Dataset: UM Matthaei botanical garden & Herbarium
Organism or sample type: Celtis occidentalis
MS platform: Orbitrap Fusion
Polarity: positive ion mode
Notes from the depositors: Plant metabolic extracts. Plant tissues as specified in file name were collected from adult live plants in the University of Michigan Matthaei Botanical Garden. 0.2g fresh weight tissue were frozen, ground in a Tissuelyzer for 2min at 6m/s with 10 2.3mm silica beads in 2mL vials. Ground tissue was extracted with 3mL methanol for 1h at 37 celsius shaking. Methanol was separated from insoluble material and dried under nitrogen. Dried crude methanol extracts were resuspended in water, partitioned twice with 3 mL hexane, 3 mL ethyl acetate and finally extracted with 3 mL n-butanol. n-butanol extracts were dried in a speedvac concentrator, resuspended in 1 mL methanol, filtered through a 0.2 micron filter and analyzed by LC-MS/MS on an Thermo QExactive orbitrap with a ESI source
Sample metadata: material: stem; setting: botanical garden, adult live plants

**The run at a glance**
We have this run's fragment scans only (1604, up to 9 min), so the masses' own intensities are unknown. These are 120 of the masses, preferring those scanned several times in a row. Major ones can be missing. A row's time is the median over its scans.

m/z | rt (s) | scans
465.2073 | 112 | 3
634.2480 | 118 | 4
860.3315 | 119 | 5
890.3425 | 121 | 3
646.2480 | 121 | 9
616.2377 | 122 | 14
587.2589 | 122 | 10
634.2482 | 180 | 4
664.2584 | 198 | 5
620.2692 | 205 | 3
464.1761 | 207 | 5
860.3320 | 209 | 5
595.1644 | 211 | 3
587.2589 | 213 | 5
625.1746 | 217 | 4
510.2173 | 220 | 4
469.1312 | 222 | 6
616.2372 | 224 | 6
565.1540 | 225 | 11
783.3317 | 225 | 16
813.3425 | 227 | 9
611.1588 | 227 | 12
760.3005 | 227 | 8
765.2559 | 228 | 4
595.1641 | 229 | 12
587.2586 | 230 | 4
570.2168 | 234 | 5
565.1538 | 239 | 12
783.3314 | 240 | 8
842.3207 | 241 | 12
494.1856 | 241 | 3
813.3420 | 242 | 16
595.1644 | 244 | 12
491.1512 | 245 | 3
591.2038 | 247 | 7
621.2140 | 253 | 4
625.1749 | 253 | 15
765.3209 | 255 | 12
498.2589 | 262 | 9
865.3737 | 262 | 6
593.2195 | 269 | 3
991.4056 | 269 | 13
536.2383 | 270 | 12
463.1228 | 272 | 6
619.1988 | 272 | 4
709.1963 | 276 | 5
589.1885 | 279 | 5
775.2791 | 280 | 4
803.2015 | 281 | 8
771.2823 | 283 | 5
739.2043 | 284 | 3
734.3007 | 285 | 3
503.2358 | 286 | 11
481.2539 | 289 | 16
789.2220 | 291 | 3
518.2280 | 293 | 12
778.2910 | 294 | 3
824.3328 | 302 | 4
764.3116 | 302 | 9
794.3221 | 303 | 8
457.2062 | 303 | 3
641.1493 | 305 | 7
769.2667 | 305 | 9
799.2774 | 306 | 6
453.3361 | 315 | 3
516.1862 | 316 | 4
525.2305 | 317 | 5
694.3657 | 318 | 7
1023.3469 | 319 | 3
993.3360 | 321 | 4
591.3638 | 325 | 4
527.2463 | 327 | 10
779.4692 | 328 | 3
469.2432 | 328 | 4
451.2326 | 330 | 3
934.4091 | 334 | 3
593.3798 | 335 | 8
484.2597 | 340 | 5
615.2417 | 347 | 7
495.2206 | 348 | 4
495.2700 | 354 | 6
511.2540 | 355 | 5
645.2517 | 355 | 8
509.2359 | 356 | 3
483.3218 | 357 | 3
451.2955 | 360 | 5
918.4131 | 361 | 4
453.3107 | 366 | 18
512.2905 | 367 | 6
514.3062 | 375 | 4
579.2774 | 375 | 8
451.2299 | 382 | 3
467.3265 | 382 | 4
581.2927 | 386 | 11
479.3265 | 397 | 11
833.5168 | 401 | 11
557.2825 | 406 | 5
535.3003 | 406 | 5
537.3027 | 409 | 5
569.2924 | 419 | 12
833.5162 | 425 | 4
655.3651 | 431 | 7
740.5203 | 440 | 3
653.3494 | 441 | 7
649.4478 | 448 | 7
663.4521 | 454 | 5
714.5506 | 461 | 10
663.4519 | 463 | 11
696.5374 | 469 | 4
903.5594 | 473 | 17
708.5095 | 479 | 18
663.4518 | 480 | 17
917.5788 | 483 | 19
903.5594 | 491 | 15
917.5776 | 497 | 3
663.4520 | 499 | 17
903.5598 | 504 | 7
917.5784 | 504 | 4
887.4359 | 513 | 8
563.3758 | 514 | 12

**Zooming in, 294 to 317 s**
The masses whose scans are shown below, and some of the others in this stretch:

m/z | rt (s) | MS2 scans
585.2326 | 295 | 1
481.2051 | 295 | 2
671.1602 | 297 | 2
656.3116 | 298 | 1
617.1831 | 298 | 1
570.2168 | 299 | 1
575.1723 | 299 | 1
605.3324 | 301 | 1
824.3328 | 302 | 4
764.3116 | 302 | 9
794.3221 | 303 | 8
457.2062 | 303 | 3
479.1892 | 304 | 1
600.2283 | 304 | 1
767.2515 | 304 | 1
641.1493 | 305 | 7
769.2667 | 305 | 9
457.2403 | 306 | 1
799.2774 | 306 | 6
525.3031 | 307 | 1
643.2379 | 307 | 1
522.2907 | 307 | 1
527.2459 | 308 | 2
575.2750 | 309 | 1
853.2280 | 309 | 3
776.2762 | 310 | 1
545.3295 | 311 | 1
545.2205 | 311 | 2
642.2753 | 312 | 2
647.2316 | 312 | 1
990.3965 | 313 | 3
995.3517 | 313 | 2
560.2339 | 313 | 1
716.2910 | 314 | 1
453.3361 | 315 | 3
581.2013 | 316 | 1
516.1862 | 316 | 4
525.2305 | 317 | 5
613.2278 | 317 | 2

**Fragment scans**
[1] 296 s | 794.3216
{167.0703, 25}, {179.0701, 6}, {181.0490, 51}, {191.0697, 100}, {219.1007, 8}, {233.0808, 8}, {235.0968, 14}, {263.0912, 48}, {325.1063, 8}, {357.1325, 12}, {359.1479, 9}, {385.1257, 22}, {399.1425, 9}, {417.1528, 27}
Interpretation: Ion C38H52NO17+, likely [M+NH4]+ of C38H48O17; structure open. Estimated probability 0.93. Class: Lignan glycosides.
Assigned peaks: 167.0703 C9H11O3+ | 179.0701 C10H11O3+ | 181.0490 C9H9O4+ | 191.0697 C11H11O3+ | 219.1007 C13H15O3+ | 233.0808 C13H13O4+ | 235.0968 C13H15O4+ | 263.0912 C14H15O5+ | 325.1063 C19H17O5+ | 357.1325 C20H21O6+ | 359.1479 C20H23O6+ | 399.1425 C22H23O7+ | 417.1528 C22H25O8+

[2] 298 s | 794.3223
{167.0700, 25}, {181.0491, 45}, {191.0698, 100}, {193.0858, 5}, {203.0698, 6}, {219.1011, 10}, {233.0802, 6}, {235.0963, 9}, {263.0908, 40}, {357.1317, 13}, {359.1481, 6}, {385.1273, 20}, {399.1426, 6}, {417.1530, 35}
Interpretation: Ion C38H52NO17+, likely [M+NH4]+ of C38H48O17; structure open. Estimated probability 0.94. Class: Lignan glycosides.
Assigned peaks: 167.0700 C9H11O3+ | 181.0491 C9H9O4+ | 191.0698 C11H11O3+ | 193.0858 C11H13O3+ | 203.0698 C12H11O3+ | 219.1011 C13H15O3+ | 233.0802 C13H13O4+ | 235.0963 C13H15O4+ | 263.0908 C14H15O5+ | 359.1481 C20H23O6+ | 385.1273 C21H21O7+ | 399.1426 C22H23O7+ | 417.1530 C22H25O8+

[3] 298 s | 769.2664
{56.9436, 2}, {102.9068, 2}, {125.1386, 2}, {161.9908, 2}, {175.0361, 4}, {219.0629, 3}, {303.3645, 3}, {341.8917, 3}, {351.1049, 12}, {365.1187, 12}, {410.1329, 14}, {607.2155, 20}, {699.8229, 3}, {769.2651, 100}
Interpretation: Ion C37H46NaO16+, likely [M+Na]+ of C37H46O16; structure open. Estimated probability 0.95.
Assigned peaks: 175.0361 C8H8NaO3+ | 219.0629 C10H12NaO4+ | 351.1049 C15H20NaO8+ | 365.1187 C25H17O3+ | 410.1329 C21H23NaO7+• | 607.2155 C31H36NaO11+ | 769.2651 C37H46NaO16+ precursor
Ranked candidates for C37H46O16 [M+Na]+: COc1cc(C2OCC3C(c4cc(OC)c(OC(CO)C(O)c5ccc(OC6OC(CO)C(O)C(O)C6O)c(OC)c5)c(OC)c4)OCC23)ccc1O (in silico): 14% | COc1cc(C2OC(c3cc(OC)c(OC(CO)C(O)c4ccc(OC5OC(CO)C(O)C(O)C5O)c(OC)c4)c(OC)c3)C3COCC23)ccc1O: 4% | other: 82%

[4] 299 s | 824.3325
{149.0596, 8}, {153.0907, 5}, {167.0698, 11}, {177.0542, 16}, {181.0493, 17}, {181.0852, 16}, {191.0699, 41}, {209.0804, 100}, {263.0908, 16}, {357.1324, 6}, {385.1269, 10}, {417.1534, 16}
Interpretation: Ion C39H54NO18+, likely [M+NH4]+ of C39H50O18; structure open. Estimated probability 0.98. Class: Lignan glycosides.
Assigned peaks: 149.0596 C9H9O2+ | 153.0907 C9H13O2+ | 167.0698 C9H11O3+ | 177.0542 C10H9O3+ | 181.0493 C9H9O4+ | 181.0852 C10H13O3+ | 191.0699 C11H11O3+ | 209.0804 C11H13O4+ | 263.0908 C14H15O5+ | 357.1324 C20H21O6+ | 385.1269 C21H21O7+ | 417.1534 C22H25O8+
Ranked candidates for C39H50O18 [M+NH4]+: COc1cc(C2OCC3C(c4cc(OC)c(OC(CO)C(O)c5cc(OC)c(OC6OC(CO)C(O)C(O)C6O)c(OC)c5)c(OC)c4)OCC23)cc(OC)c1O: 9% | COc1cc(C(O)C(CO)Oc2c(OC)cc(C3OCC4C(c5cc(OC)c(OC6OC(CO)C(O)C(O)C6O)c(OC)c5)OCC34)cc2OC)cc(OC)c1O: 7% | other: 84%

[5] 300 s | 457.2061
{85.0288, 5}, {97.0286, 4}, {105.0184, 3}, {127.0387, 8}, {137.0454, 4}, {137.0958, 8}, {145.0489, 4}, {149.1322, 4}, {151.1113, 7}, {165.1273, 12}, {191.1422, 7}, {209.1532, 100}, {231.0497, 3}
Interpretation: The ion is C22H33O10+. Estimated probability 0.99. Class: Fatty Acyls.
Assigned peaks: 85.0288 C4H5O2+ | 127.0387 C6H7O3+ | 137.0454 C4H9O5+ | 137.0958 C9H13O+ | 151.1113 C10H15O+ | 165.1273 C11H17O+ | 209.1532 C13H21O2+

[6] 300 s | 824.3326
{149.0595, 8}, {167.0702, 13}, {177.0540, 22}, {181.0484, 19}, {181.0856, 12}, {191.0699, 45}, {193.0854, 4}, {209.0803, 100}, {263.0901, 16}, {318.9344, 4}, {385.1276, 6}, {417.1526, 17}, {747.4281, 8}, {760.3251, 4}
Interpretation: Ion C39H54NO18+, likely [M+NH4]+ of C39H50O18; structure open. Estimated probability 0.97. Class: Lignan glycosides.
Assigned peaks: 149.0595 C9H9O2+ | 167.0702 C9H11O3+ | 177.0540 C10H9O3+ | 181.0856 C10H13O3+ | 191.0699 C11H11O3+ | 193.0854 C11H13O3+ | 209.0803 C11H13O4+ | 385.1276 C21H21O7+ | 417.1526 C32H19N+•
Ranked candidates for C39H50O18 [M+NH4]+: COc1cc(C2OCC3C(c4cc(OC)c(OC(CO)C(O)c5cc(OC)c(OC6OC(CO)C(O)C(O)C6O)c(OC)c5)c(OC)c4)OCC23)cc(OC)c1O: 9% | COc1cc(C(O)C(CO)Oc2c(OC)cc(C3OCC4C(c5cc(OC)c(OC6OC(CO)C(O)C(O)C6O)c(OC)c5)OCC34)cc2OC)cc(OC)c1O: 7% | other: 84%

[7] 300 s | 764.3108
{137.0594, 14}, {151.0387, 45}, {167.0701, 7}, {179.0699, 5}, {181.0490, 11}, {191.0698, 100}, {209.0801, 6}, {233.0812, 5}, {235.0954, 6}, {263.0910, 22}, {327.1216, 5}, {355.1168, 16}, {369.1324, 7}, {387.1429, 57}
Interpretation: Elutes with scan 3, and the two masses fit one molecule, C37H46O16, as [M+Na]+ there and [M+NH4]+ here. Tentatively COc1cc(C2OC(c3cc(OC)c(OC(CO)C(O)c4ccc(OC5OC(CO)C(O)C(O)C5O)c(OC)c4)c(OC)c3)C3COCC23)ccc1O or a related isomer (C37H46O16, [M+NH4]+). Estimated probability 0.52. Class: Lignan glycosides.
Assigned peaks: 137.0594 C8H9O2+ | 151.0387 C8H7O3+ | 167.0701 C9H11O3+ | 179.0699 C10H11O3+ | 181.0490 C9H9O4+ | 191.0698 C11H11O3+ | 209.0801 C11H13O4+ | 233.0812 C13H13O4+ | 263.0910 C14H15O5+ | 327.1216 C19H19O5+ | 355.1168 C20H19O6+ | 369.1324 C21H21O6+ | 387.1429 C21H23O7+

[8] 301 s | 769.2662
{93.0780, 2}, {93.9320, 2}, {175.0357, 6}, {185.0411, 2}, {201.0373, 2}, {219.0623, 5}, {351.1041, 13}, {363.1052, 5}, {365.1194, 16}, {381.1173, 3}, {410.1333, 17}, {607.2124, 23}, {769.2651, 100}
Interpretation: Appears at about the same time as scan 7, and together they fit one molecule, C37H46O16, as [M+NH4]+ there and [M+Na]+ here. So this ion is probably C37H46NaO16+.
Assigned peaks: 201.0373 C6H10NaO6+ | 219.0623 C10H12NaO4+ | 351.1041 C15H20NaO8+ | 363.1052 C16H20NaO8+ | 410.1333 C21H23NaO7+• | 607.2124 C31H36NaO11+ | 769.2651 C37H46NaO16+ precursor
Ranked candidates for C37H46O16 [M+Na]+: COc1cc(C2OCC3C(c4cc(OC)c(OC(CO)C(O)c5ccc(OC6OC(CO)C(O)C(O)C6O)c(OC)c5)c(OC)c4)OCC23)ccc1O (in silico): 14% | COc1cc(C2OC(c3cc(OC)c(OC(CO)C(O)c4ccc(OC5OC(CO)C(O)C(O)C5O)c(OC)c4)c(OC)c3)C3COCC23)ccc1O: 4% | other: 82%

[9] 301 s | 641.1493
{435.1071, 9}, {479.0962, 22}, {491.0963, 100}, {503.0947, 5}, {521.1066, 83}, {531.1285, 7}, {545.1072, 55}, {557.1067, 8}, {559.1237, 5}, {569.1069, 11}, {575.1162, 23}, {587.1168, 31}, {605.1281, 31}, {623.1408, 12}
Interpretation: Ion C31H29O15+, likely [M+H]+ of C31H28O15; structure open. Estimated probability 0.86.
Assigned peaks: 435.1071 C24H19O8+ | 479.0962 C25H19O10+ | 491.0963 C26H19O10+ | 521.1066 C27H21O11+ | 531.1285 C29H23O10+ | 545.1072 C29H21O11+ | 557.1067 C30H21O11+ | 559.1237 C30H23O11+ | 569.1069 C31H21O11+ | 575.1162 C30H23O12+ | 587.1168 C31H23O12+ | 605.1281 C31H25O13+ | 623.1408 C31H27O14+

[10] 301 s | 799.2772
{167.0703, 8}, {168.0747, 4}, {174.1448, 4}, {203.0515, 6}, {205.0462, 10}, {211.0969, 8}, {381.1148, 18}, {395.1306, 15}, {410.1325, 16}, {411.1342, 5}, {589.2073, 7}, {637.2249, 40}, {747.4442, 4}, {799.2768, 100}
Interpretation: Comes out with scan 1, and together they fit one molecule, C38H48O17, as [M+NH4]+ there and [M+Na]+ here. So this ion is probably C38H48NaO17+.
Assigned peaks: 167.0703 C9H11O3+ | 211.0969 C11H15O4+ | 381.1148 C16H22NaO9+ | 395.1306 C17H24NaO9+ | 589.2073 C31H34NaO10+ | 637.2249 C32H38NaO12+ | 799.2768 C38H48NaO17+ precursor
Ranked candidates for C38H48O17 [M+Na]+: COc1cc(C2Oc3c(OC)cc(C=CCO)cc3C2CO)cc(OC)c1OC(CO)C(O)c1cc(OC)c(OC2OC(CO)C(O)C(O)C2O)c(OC)c1 (in silico): 6% | COc1cc(C2OCC3C(c4cc(OC)c(OC(CO)C(O)c5cc(OC)c(OC6OC(CO)C(O)C(O)C6O)c(OC)c5)c(OC)c4)OCC23)ccc1O (in silico): 5% | other: 89%

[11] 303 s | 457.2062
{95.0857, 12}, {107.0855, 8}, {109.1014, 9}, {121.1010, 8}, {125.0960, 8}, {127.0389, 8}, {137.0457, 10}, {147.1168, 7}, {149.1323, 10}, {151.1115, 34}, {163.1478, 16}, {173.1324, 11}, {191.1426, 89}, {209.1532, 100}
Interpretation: The ion is C22H33O10+. Estimated probability 0.99.
Assigned peaks: 95.0857 C7H11+ | 107.0855 C8H11+ | 109.1014 C8H13+ | 121.1010 C9H13+ | 125.0960 C8H13O+ | 127.0389 C6H7O3+ | 147.1168 C11H15+ | 149.1323 C11H17+ | 151.1115 C10H15O+ | 163.1478 C12H19+ | 173.1324 C13H17+ | 191.1426 C13H19O+ | 209.1532 C13H21O2+

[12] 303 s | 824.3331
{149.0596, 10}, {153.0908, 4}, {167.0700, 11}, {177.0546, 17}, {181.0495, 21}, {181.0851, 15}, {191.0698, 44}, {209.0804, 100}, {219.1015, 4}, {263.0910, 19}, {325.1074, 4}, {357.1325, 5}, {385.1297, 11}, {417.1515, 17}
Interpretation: Ion C39H54NO18+, likely [M+NH4]+ of C39H50O18; structure open. Estimated probability 0.98. Class: Lignan glycosides.
Assigned peaks: 149.0596 C9H9O2+ | 153.0908 C9H13O2+ | 167.0700 C9H11O3+ | 177.0546 C10H9O3+ | 181.0495 C9H9O4+ | 181.0851 C10H13O3+ | 191.0698 C11H11O3+ | 209.0804 C11H13O4+ | 263.0910 C14H15O5+ | 325.1074 C19H17O5+ | 357.1325 C20H21O6+ | 385.1297 C21H21O7+ | 417.1515 C32H19N+•
Ranked candidates for C39H50O18 [M+NH4]+: COc1cc(C2OCC3C(c4cc(OC)c(OC(CO)C(O)c5cc(OC)c(OC6OC(CO)C(O)C(O)C6O)c(OC)c5)c(OC)c4)OCC23)cc(OC)c1O: 9% | COc1cc(C(O)C(CO)Oc2c(OC)cc(C3OCC4C(c5cc(OC)c(OC6OC(CO)C(O)C(O)C6O)c(OC)c5)OCC34)cc2OC)cc(OC)c1O: 7% | other: 84%

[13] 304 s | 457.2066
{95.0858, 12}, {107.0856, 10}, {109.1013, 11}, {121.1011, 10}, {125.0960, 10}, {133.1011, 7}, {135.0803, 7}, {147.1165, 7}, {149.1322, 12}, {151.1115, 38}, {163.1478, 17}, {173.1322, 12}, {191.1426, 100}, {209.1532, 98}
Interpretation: The ion is C22H33O10+. Estimated probability 0.95.
Assigned peaks: 95.0858 C7H11+ | 107.0856 C8H11+ | 109.1013 C8H13+ | 121.1011 C9H13+ | 125.0960 C8H13O+ | 133.1011 C10H13+ | 135.0803 C9H11O+ | 147.1165 C11H15+ | 149.1322 C11H17+ | 151.1115 C10H15O+ | 163.1478 C12H19+ | 173.1322 C13H17+ | 191.1426 C13H19O+ | 209.1532 C13H21O2+

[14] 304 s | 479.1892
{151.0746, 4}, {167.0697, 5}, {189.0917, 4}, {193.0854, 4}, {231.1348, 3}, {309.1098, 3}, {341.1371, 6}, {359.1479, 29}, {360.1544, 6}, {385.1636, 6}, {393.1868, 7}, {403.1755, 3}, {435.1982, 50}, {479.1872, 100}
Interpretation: Tentative composition C22H32NaO10+. Estimated probability 0.79.
Assigned peaks: 151.0746 C9H11O2+ | 167.0697 C9H11O3+ | 189.0917 C12H13O2+ | 193.0854 C11H13O3+ | 231.1348 C13H20NaO2+ | 360.1544 C18H25NaO6+• | 393.1868 C19H30NaO7+ | 403.1755 C22H27O7+ | 435.1982 C21H32NaO8+ | 479.1872 C22H32NaO10+ precursor

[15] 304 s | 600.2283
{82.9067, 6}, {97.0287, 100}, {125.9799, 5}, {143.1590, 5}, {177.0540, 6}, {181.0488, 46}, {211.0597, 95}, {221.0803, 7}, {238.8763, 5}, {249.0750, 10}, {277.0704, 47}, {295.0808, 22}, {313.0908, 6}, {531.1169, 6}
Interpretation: Ion C27H38NO14+, likely [M+NH4]+ of C27H34O14; structure open. Estimated probability 0.98. Class: Tannins.
Assigned peaks: 97.0287 C5H5O2+ | 177.0540 C10H9O3+ | 181.0488 C9H9O4+ | 211.0597 C10H11O5+ | 221.0803 C12H13O4+ | 249.0750 C13H13O5+ | 277.0704 C14H13O6+ | 295.0808 C14H15O7+ | 313.0908 C14H17O8+
Ranked candidates for C27H34O14 [M+NH4]+: COc1cc(C(=O)OCC2(O)COC(OC3C(OCc4ccccc4)OC(CO)C(O)C3O)C2O)cc(OC)c1O: 18% | other: 82%

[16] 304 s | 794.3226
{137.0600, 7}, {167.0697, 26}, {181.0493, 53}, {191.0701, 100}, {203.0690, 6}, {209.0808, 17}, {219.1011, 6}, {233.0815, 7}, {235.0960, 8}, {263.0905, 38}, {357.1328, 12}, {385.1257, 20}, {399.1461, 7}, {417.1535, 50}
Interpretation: Ion C38H52NO17+, likely [M+NH4]+ of C38H48O17; structure open. Estimated probability 0.93. Class: Lignan glycosides.
Assigned peaks: 137.0600 C8H9O2+ | 167.0697 C9H11O3+ | 181.0493 C9H9O4+ | 191.0701 C11H11O3+ | 209.0808 C11H13O4+ | 219.1011 C13H15O3+ | 233.0815 C13H13O4+ | 235.0960 C13H15O4+ | 263.0905 C14H15O5+ | 357.1328 C20H21O6+ | 399.1461 C22H23O7+ | 417.1535 C22H25O8+

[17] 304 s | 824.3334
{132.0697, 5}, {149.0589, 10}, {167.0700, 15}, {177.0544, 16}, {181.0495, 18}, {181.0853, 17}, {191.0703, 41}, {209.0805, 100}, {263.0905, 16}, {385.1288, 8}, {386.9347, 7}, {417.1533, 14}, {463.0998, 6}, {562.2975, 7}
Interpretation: Ion C39H54NO18+, likely [M+NH4]+ of C39H50O18; structure open. Estimated probability 0.96. Class: Lignan glycosides.
Assigned peaks: 149.0589 C9H9O2+ | 167.0700 C9H11O3+ | 177.0544 C10H9O3+ | 181.0495 C9H9O4+ | 181.0853 C10H13O3+ | 191.0703 C11H11O3+ | 209.0805 C11H13O4+ | 263.0905 C14H15O5+ | 385.1288 C21H21O7+ | 417.1533 C22H25O8+ | 562.2975 C37H40NO4+
Ranked candidates for C39H50O18 [M+NH4]+: COc1cc(C2OCC3C(c4cc(OC)c(OC(CO)C(O)c5cc(OC)c(OC6OC(CO)C(O)C(O)C6O)c(OC)c5)c(OC)c4)OCC23)cc(OC)c1O: 9% | COc1cc(C(O)C(CO)Oc2c(OC)cc(C3OCC4C(c5cc(OC)c(OC6OC(CO)C(O)C(O)C6O)c(OC)c5)OCC34)cc2OC)cc(OC)c1O: 7% | other: 84%

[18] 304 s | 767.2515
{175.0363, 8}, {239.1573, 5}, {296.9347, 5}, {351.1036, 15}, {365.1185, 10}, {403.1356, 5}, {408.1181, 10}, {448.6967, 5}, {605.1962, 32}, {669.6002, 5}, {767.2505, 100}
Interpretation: Ion C37H44NaO16+, likely [M+Na]+ of C37H44O16; structure open. Estimated probability 0.89. Class: 2-arylbenzofuran flavonoids. This scan alone may not settle the call.
Assigned peaks: 175.0363 C8H8NaO3+ | 365.1185 C25H17O3+ | 403.1356 C19H24NaO8+ | 408.1181 C21H21NaO7+• | 767.2505 C37H44NaO16+ precursor

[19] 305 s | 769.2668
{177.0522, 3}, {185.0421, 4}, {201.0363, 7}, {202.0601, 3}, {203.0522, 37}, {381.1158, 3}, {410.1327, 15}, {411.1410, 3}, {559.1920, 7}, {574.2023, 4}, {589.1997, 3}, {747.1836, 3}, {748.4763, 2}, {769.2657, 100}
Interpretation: Appears at about the same time as scan 7, and the two masses fit one molecule, C37H46O16, as [M+NH4]+ there and [M+Na]+ here. That would make the ion C37H46NaO16+.
Assigned peaks: 177.0522 C8H10NaO3+ | 185.0421 C6H10NaO5+ | 201.0363 C6H10NaO6+ | 203.0522 C6H12NaO6+ | 381.1158 C16H22NaO9+ | 411.1410 C21H24NaO7+ | 559.1920 C30H32NaO9+ | 769.2657 C37H46NaO16+ precursor

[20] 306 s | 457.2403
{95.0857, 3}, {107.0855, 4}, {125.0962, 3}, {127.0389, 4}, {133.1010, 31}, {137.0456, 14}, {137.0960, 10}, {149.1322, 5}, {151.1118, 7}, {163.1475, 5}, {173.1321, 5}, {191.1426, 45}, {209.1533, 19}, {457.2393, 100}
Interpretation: Tentative composition C21H38NaO9+. This ion alone may not settle the call. Estimated probability 0.76.
Assigned peaks: 95.0857 C7H11+ | 107.0855 C8H11+ | 125.0962 C8H13O+ | 127.0389 C6H7O3+ | 133.1010 C10H13+ | 137.0456 C4H9O5+ | 137.0960 C9H13O+ | 149.1322 C11H17+ | 151.1118 C10H15O+ | 163.1475 C12H19+ | 173.1321 C13H17+ | 191.1426 C13H19O+ | 209.1533 C13H21O2+ | 457.2393 C21H38NaO9+ precursor

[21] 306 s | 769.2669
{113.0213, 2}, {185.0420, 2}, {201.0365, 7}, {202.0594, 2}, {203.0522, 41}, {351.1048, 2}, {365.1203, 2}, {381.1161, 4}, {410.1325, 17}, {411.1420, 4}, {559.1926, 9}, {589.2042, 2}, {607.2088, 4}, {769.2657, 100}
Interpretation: Appears at about the same time as scan 7, and the two masses fit one molecule, C37H46O16, as [M+NH4]+ there and [M+Na]+ here. That would make the ion C37H46NaO16+.
Assigned peaks: 185.0420 C6H10NaO5+ | 201.0365 C6H10NaO6+ | 203.0522 C6H12NaO6+ | 351.1048 C15H20NaO8+ | 365.1203 C16H22NaO8+ | 381.1161 C16H22NaO9+ | 411.1420 C21H24NaO7+ | 559.1926 C30H32NaO9+ | 589.2042 C31H34NaO10+ | 769.2657 C37H46NaO16+ precursor

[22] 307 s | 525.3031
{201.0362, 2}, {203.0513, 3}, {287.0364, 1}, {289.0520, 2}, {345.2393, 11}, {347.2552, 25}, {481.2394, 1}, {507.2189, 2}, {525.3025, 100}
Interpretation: Ion C26H46NaO9+, likely [M+Na]+ of C26H46O9; structure open. Estimated probability 0.96.
Assigned peaks: 201.0362 C6H10NaO6+ | 287.0364 C9H12NaO9+ | 289.0520 C9H14NaO9+ | 345.2393 C20H34NaO3+ | 347.2552 C20H36NaO3+ | 525.3025 C26H46NaO9+ precursor

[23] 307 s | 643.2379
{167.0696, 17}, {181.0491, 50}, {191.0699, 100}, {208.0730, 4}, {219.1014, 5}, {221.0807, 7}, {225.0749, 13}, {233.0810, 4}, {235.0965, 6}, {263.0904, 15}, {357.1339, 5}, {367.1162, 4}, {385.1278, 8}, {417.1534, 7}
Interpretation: [M+H]+ of C33H38O13. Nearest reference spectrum HDPP-syringaresinol, COc1cc(C2OCC3C(c4cc(OC)c(OC(CO)C(=O)c5cc(OC)c(O)c(OC)c5)c(OC)c4)OCC23)cc(OC)c1O; the fit is partial, so an isomer is as likely.
Assigned peaks: 167.0696 C9H11O3+ | 181.0491 C9H9O4+ | 191.0699 C11H11O3+ | 219.1014 C13H15O3+ | 225.0749 C11H13O5+ | 233.0810 C13H13O4+ | 235.0965 C13H15O4+ | 263.0904 C14H15O5+ | 357.1339 C20H21O6+ | 367.1162 C21H19O6+ | 385.1278 C21H21O7+ | 417.1534 C22H25O8+

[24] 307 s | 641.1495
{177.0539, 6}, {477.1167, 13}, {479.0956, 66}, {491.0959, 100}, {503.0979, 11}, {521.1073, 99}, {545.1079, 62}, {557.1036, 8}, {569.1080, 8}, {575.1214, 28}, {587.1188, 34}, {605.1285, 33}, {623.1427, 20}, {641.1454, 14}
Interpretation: Ion C31H29O15+, likely [M+H]+ of C31H28O15; structure open. Estimated probability 0.86.
Assigned peaks: 177.0539 C10H9O3+ | 477.1167 C26H21O9+ | 479.0956 C25H19O10+ | 491.0959 C26H19O10+ | 503.0979 C27H19O10+ | 521.1073 C27H21O11+ | 545.1079 C29H21O11+ | 569.1080 C31H21O11+ | 575.1214 C30H23O12+ | 587.1188 C31H23O12+ | 605.1285 C31H25O13+ | 623.1427 C31H27O14+ | 641.1454 C31H29O15+ precursor

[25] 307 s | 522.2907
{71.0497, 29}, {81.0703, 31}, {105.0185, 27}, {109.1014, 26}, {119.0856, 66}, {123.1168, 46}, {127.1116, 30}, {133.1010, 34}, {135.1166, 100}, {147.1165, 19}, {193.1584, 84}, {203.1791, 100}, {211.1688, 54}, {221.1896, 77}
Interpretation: Ion C24H44NO11+, likely [M+NH4]+ of C24H40O11; structure open. Estimated probability 0.93.
Assigned peaks: 71.0497 C4H7O+ | 81.0703 C6H9+ | 105.0185 C3H5O4+ | 109.1014 C8H13+ | 119.0856 C9H11+ | 123.1168 C9H15+ | 127.1116 C8H15O+ | 133.1010 C10H13+ | 135.1166 C10H15+ | 147.1165 C11H15+ | 193.1584 C13H21O+ | 203.1791 C15H23+ | 211.1688 C13H23O2+ | 221.1896 C15H25O+

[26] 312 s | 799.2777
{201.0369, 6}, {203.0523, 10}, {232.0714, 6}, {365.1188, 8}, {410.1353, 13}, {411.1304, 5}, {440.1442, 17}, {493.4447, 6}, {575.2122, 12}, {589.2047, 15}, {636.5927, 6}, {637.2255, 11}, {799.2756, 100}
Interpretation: This mass peaks at the same time as that of scan 1, and the two masses fit one molecule, C38H48O17, as [M+NH4]+ there and [M+Na]+ here. The ion is then C38H48NaO17+.
Assigned peaks: 201.0369 C6H10NaO6+ | 203.0523 C6H12NaO6+ | 232.0714 C11H13NaO4+• | 365.1188 C25H17O3+ | 411.1304 C19H23O10+ | 440.1442 C22H25NaO8+• | 589.2047 C31H34NaO10+ | 637.2255 C32H38NaO12+ | 799.2756 C38H48NaO17+ precursor

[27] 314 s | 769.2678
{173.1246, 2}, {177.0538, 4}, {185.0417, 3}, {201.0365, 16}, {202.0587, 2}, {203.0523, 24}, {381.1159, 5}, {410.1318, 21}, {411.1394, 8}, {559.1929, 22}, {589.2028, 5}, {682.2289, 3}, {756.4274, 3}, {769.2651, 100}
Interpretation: This mass peaks at the same time as that of scan 7, and the two masses fit one molecule, C37H46O16, as [M+NH4]+ there and [M+Na]+ here. That would make the ion C37H46NaO16+.
Assigned peaks: 177.0538 C10H9O3+ | 185.0417 C6H10NaO5+ | 201.0365 C6H10NaO6+ | 203.0523 C6H12NaO6+ | 381.1159 C16H22NaO9+ | 410.1318 C30H18O2+• | 411.1394 C30H19O2+ | 559.1929 C30H32NaO9+ | 589.2028 C31H34NaO10+ | 682.2289 C35H38O14+• | 769.2651 C37H46NaO16+ precursor

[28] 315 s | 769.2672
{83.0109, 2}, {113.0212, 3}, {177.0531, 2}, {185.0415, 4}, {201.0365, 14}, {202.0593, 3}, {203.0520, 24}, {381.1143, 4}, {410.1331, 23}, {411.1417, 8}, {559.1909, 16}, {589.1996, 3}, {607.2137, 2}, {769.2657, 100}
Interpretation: This mass peaks at the same time as that of scan 7, and together they fit one molecule, C37H46O16, as [M+NH4]+ there and [M+Na]+ here. The ion is then C37H46NaO16+.
Assigned peaks: 83.0109 C2H4NaO2+ | 113.0212 C3H6NaO3+ | 177.0531 C8H10NaO3+ | 185.0415 C6H10NaO5+ | 201.0365 C6H10NaO6+ | 202.0593 C10H11NaO3+• | 203.0520 C6H12NaO6+ | 410.1331 C21H23NaO7+• | 411.1417 C21H24NaO7+ | 607.2137 C31H36NaO11+ | 769.2657 C37H46NaO16+ precursor

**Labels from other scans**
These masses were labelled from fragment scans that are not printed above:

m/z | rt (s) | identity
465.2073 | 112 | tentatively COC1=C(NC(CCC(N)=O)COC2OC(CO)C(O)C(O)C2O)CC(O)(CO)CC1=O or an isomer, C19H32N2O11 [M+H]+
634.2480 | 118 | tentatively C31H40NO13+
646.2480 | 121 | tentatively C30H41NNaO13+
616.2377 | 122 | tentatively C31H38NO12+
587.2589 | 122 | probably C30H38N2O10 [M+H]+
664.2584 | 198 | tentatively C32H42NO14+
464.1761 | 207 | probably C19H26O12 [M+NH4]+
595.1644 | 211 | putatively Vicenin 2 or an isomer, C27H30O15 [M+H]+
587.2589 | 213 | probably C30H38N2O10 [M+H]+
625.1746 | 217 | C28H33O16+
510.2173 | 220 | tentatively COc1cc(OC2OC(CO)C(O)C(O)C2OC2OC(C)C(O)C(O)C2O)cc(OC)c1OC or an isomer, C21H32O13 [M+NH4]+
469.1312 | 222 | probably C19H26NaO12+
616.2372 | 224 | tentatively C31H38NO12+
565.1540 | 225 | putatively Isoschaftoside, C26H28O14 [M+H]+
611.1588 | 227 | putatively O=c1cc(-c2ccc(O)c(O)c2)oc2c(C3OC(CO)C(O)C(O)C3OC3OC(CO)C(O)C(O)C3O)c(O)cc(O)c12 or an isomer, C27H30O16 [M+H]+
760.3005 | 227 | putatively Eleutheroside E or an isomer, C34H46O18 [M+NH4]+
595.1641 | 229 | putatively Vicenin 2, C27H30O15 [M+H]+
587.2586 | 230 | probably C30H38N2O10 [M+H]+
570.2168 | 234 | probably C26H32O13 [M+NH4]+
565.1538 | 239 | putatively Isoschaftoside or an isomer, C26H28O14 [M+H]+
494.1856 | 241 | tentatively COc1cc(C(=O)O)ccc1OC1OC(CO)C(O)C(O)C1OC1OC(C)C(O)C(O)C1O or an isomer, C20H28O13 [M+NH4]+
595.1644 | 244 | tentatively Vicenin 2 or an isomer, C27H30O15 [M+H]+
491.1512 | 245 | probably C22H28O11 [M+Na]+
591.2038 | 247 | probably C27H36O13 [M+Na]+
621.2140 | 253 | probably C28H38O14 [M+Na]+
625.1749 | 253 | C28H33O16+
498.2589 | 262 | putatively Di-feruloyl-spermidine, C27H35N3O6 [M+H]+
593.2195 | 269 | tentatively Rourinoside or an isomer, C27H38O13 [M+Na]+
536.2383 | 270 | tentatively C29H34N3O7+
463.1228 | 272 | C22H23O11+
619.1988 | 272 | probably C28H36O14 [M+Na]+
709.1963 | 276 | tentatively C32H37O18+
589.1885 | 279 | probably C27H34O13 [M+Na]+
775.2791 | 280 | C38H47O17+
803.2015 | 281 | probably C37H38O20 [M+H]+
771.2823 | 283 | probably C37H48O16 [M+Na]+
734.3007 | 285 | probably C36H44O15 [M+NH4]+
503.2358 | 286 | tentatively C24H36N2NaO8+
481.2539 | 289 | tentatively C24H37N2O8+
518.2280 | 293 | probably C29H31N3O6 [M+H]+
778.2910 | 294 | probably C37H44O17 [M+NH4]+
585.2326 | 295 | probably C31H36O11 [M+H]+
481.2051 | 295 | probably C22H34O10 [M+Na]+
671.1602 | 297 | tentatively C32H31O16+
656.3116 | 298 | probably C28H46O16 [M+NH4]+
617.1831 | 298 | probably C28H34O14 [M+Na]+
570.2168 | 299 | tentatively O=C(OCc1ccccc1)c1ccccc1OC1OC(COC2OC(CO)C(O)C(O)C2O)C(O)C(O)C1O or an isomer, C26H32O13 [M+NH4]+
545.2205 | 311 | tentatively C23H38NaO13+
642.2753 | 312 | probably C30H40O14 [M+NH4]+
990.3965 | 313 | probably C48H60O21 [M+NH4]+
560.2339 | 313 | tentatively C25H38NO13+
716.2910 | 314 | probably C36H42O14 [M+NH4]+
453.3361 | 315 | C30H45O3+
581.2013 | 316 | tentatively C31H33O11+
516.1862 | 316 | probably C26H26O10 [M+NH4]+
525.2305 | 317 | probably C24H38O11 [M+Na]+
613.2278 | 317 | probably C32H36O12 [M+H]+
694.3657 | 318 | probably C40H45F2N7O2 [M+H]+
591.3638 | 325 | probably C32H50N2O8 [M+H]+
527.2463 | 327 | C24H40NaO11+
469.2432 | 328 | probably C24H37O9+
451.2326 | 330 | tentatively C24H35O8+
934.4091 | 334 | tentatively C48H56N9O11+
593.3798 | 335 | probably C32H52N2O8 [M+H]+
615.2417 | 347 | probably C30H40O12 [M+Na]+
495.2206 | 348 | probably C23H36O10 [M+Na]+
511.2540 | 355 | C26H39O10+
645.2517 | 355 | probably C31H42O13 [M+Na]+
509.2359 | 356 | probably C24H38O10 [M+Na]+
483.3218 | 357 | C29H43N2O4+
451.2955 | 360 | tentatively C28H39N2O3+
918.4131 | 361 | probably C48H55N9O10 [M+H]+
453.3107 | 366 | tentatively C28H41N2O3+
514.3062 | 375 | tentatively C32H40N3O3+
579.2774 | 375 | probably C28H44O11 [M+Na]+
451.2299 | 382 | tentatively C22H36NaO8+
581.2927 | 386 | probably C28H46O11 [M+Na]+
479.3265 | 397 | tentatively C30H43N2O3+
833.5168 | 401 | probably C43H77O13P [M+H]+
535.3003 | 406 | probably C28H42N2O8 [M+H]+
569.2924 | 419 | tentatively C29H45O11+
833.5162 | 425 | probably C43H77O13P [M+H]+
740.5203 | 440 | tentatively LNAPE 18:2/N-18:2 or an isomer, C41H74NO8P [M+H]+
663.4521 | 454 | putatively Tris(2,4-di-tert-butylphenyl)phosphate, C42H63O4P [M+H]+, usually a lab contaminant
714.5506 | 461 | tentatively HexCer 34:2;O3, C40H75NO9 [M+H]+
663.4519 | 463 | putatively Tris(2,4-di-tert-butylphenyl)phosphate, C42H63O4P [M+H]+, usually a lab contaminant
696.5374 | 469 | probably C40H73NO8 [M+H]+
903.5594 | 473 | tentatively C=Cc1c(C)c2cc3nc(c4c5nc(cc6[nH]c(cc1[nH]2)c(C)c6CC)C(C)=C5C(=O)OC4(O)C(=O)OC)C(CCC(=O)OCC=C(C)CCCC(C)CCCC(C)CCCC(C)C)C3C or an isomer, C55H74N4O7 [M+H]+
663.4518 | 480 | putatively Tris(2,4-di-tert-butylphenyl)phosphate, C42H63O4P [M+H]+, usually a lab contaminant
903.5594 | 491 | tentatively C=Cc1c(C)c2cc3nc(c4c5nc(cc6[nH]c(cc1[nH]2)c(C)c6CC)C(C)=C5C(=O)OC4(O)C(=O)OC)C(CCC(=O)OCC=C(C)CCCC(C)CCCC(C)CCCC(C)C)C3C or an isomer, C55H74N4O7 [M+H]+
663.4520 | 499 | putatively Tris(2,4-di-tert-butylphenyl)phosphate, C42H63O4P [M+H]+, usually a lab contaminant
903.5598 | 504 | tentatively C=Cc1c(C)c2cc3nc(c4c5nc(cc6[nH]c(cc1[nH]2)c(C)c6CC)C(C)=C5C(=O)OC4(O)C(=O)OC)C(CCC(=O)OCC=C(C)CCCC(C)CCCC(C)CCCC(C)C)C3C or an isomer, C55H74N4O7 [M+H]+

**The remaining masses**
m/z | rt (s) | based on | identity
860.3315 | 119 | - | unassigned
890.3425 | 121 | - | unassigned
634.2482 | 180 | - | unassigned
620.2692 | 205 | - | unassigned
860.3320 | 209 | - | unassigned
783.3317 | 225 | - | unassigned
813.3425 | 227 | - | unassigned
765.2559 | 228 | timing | probably [M+Na]+ of the molecule that gives 760.3005 (putatively Eleutheroside E or an isomer)
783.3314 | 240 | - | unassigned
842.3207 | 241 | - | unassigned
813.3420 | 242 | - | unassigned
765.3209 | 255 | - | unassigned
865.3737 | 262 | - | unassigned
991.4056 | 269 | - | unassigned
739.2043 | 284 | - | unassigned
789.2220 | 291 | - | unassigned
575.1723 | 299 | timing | probably [M+Na]+ of the molecule that gives 570.2168 (C26H32O13)
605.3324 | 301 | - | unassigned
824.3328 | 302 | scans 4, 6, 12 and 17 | probably C39H50O18 [M+NH4]+
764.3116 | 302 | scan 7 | tentatively COc1cc(C2OC(c3cc(OC)c(OC(CO)C(O)c4ccc(OC5OC(CO)C(O)C(O)C5O)c(OC)c4)c(OC)c3)C3COCC23)ccc1O or an isomer, C37H46O16 [M+NH4]+
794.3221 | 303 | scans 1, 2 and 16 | probably C38H48O17 [M+NH4]+
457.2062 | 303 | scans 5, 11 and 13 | C22H33O10+
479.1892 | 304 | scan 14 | tentatively C22H32NaO10+
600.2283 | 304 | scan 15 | probably C27H34O14 [M+NH4]+
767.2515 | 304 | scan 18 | probably C37H44O16 [M+Na]+
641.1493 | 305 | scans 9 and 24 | probably C31H28O15 [M+H]+
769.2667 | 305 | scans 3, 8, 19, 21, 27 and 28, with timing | probably [M+Na]+ of the molecule that gives 764.3116 (C37H46O16)
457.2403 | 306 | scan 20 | tentatively C21H38NaO9+
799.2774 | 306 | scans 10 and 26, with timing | probably [M+Na]+ of the molecule that gives 794.3221 (C38H48O17)
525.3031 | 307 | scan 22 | probably C26H46O9 [M+Na]+
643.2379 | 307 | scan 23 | tentatively HDPP-syringaresinol or an isomer, C33H38O13 [M+H]+
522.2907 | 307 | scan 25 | probably C24H40O11 [M+NH4]+
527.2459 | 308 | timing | probably [M+Na]+ of the molecule that gives 522.2907 (C24H40O11)
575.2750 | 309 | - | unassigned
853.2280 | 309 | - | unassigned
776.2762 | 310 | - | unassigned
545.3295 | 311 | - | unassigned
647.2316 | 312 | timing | probably [M+Na]+ of the molecule that gives 642.2753 (C30H40O14)
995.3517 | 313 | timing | probably [M+Na]+ of the molecule that gives 990.3965 (C48H60O21)
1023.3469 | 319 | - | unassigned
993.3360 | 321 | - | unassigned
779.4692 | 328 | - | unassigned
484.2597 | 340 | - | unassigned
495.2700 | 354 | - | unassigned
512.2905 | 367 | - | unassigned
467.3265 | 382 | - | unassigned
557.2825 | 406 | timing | probably [M+Na]+ of the molecule that gives 535.3003 (C28H42N2O8)
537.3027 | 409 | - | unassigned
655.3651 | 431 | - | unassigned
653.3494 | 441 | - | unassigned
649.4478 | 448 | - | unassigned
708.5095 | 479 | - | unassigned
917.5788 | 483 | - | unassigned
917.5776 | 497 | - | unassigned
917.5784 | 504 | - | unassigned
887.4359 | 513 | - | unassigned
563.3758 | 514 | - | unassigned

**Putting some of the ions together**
- At 227 s, 2 masses probably come from one molecule, putatively Eleutheroside E or an isomer (C34H46O18): 760.3005 [M+NH4]+ and 765.2559 [M+Na]+.
- At 299 s, 2 masses probably come from one molecule, tentatively O=C(OCc1ccccc1)c1ccccc1OC1OC(COC2OC(CO)C(O)C(O)C2O)C(O)C(O)C1O or an isomer (C26H32O13): 570.2168 [M+NH4]+ and 575.1723 [M+Na]+.
- At 302 s, 2 masses probably come from one molecule, tentatively COc1cc(C2OC(c3cc(OC)c(OC(CO)C(O)c4ccc(OC5OC(CO)C(O)C(O)C5O)c(OC)c4)c(OC)c3)C3COCC23)ccc1O or an isomer (C37H46O16): 764.3116 [M+NH4]+ and 769.2667 [M+Na]+.
- At 303 s, 2 masses probably come from one molecule, C38H48O17: 794.3221 [M+NH4]+ and 799.2774 [M+Na]+.
- At 307 s, 2 masses probably come from one molecule, C24H40O11: 522.2907 [M+NH4]+ and 527.2459 [M+Na]+.
- At 312 s, 2 masses probably come from one molecule, C30H40O14: 642.2753 [M+NH4]+ and 647.2316 [M+Na]+.
- At 313 s, 2 masses probably come from one molecule, C48H60O21: 990.3965 [M+NH4]+ and 995.3517 [M+Na]+.
- At 406 s, 2 masses probably come from one molecule, C28H42N2O8: 535.3003 [M+H]+ and 557.2825 [M+Na]+.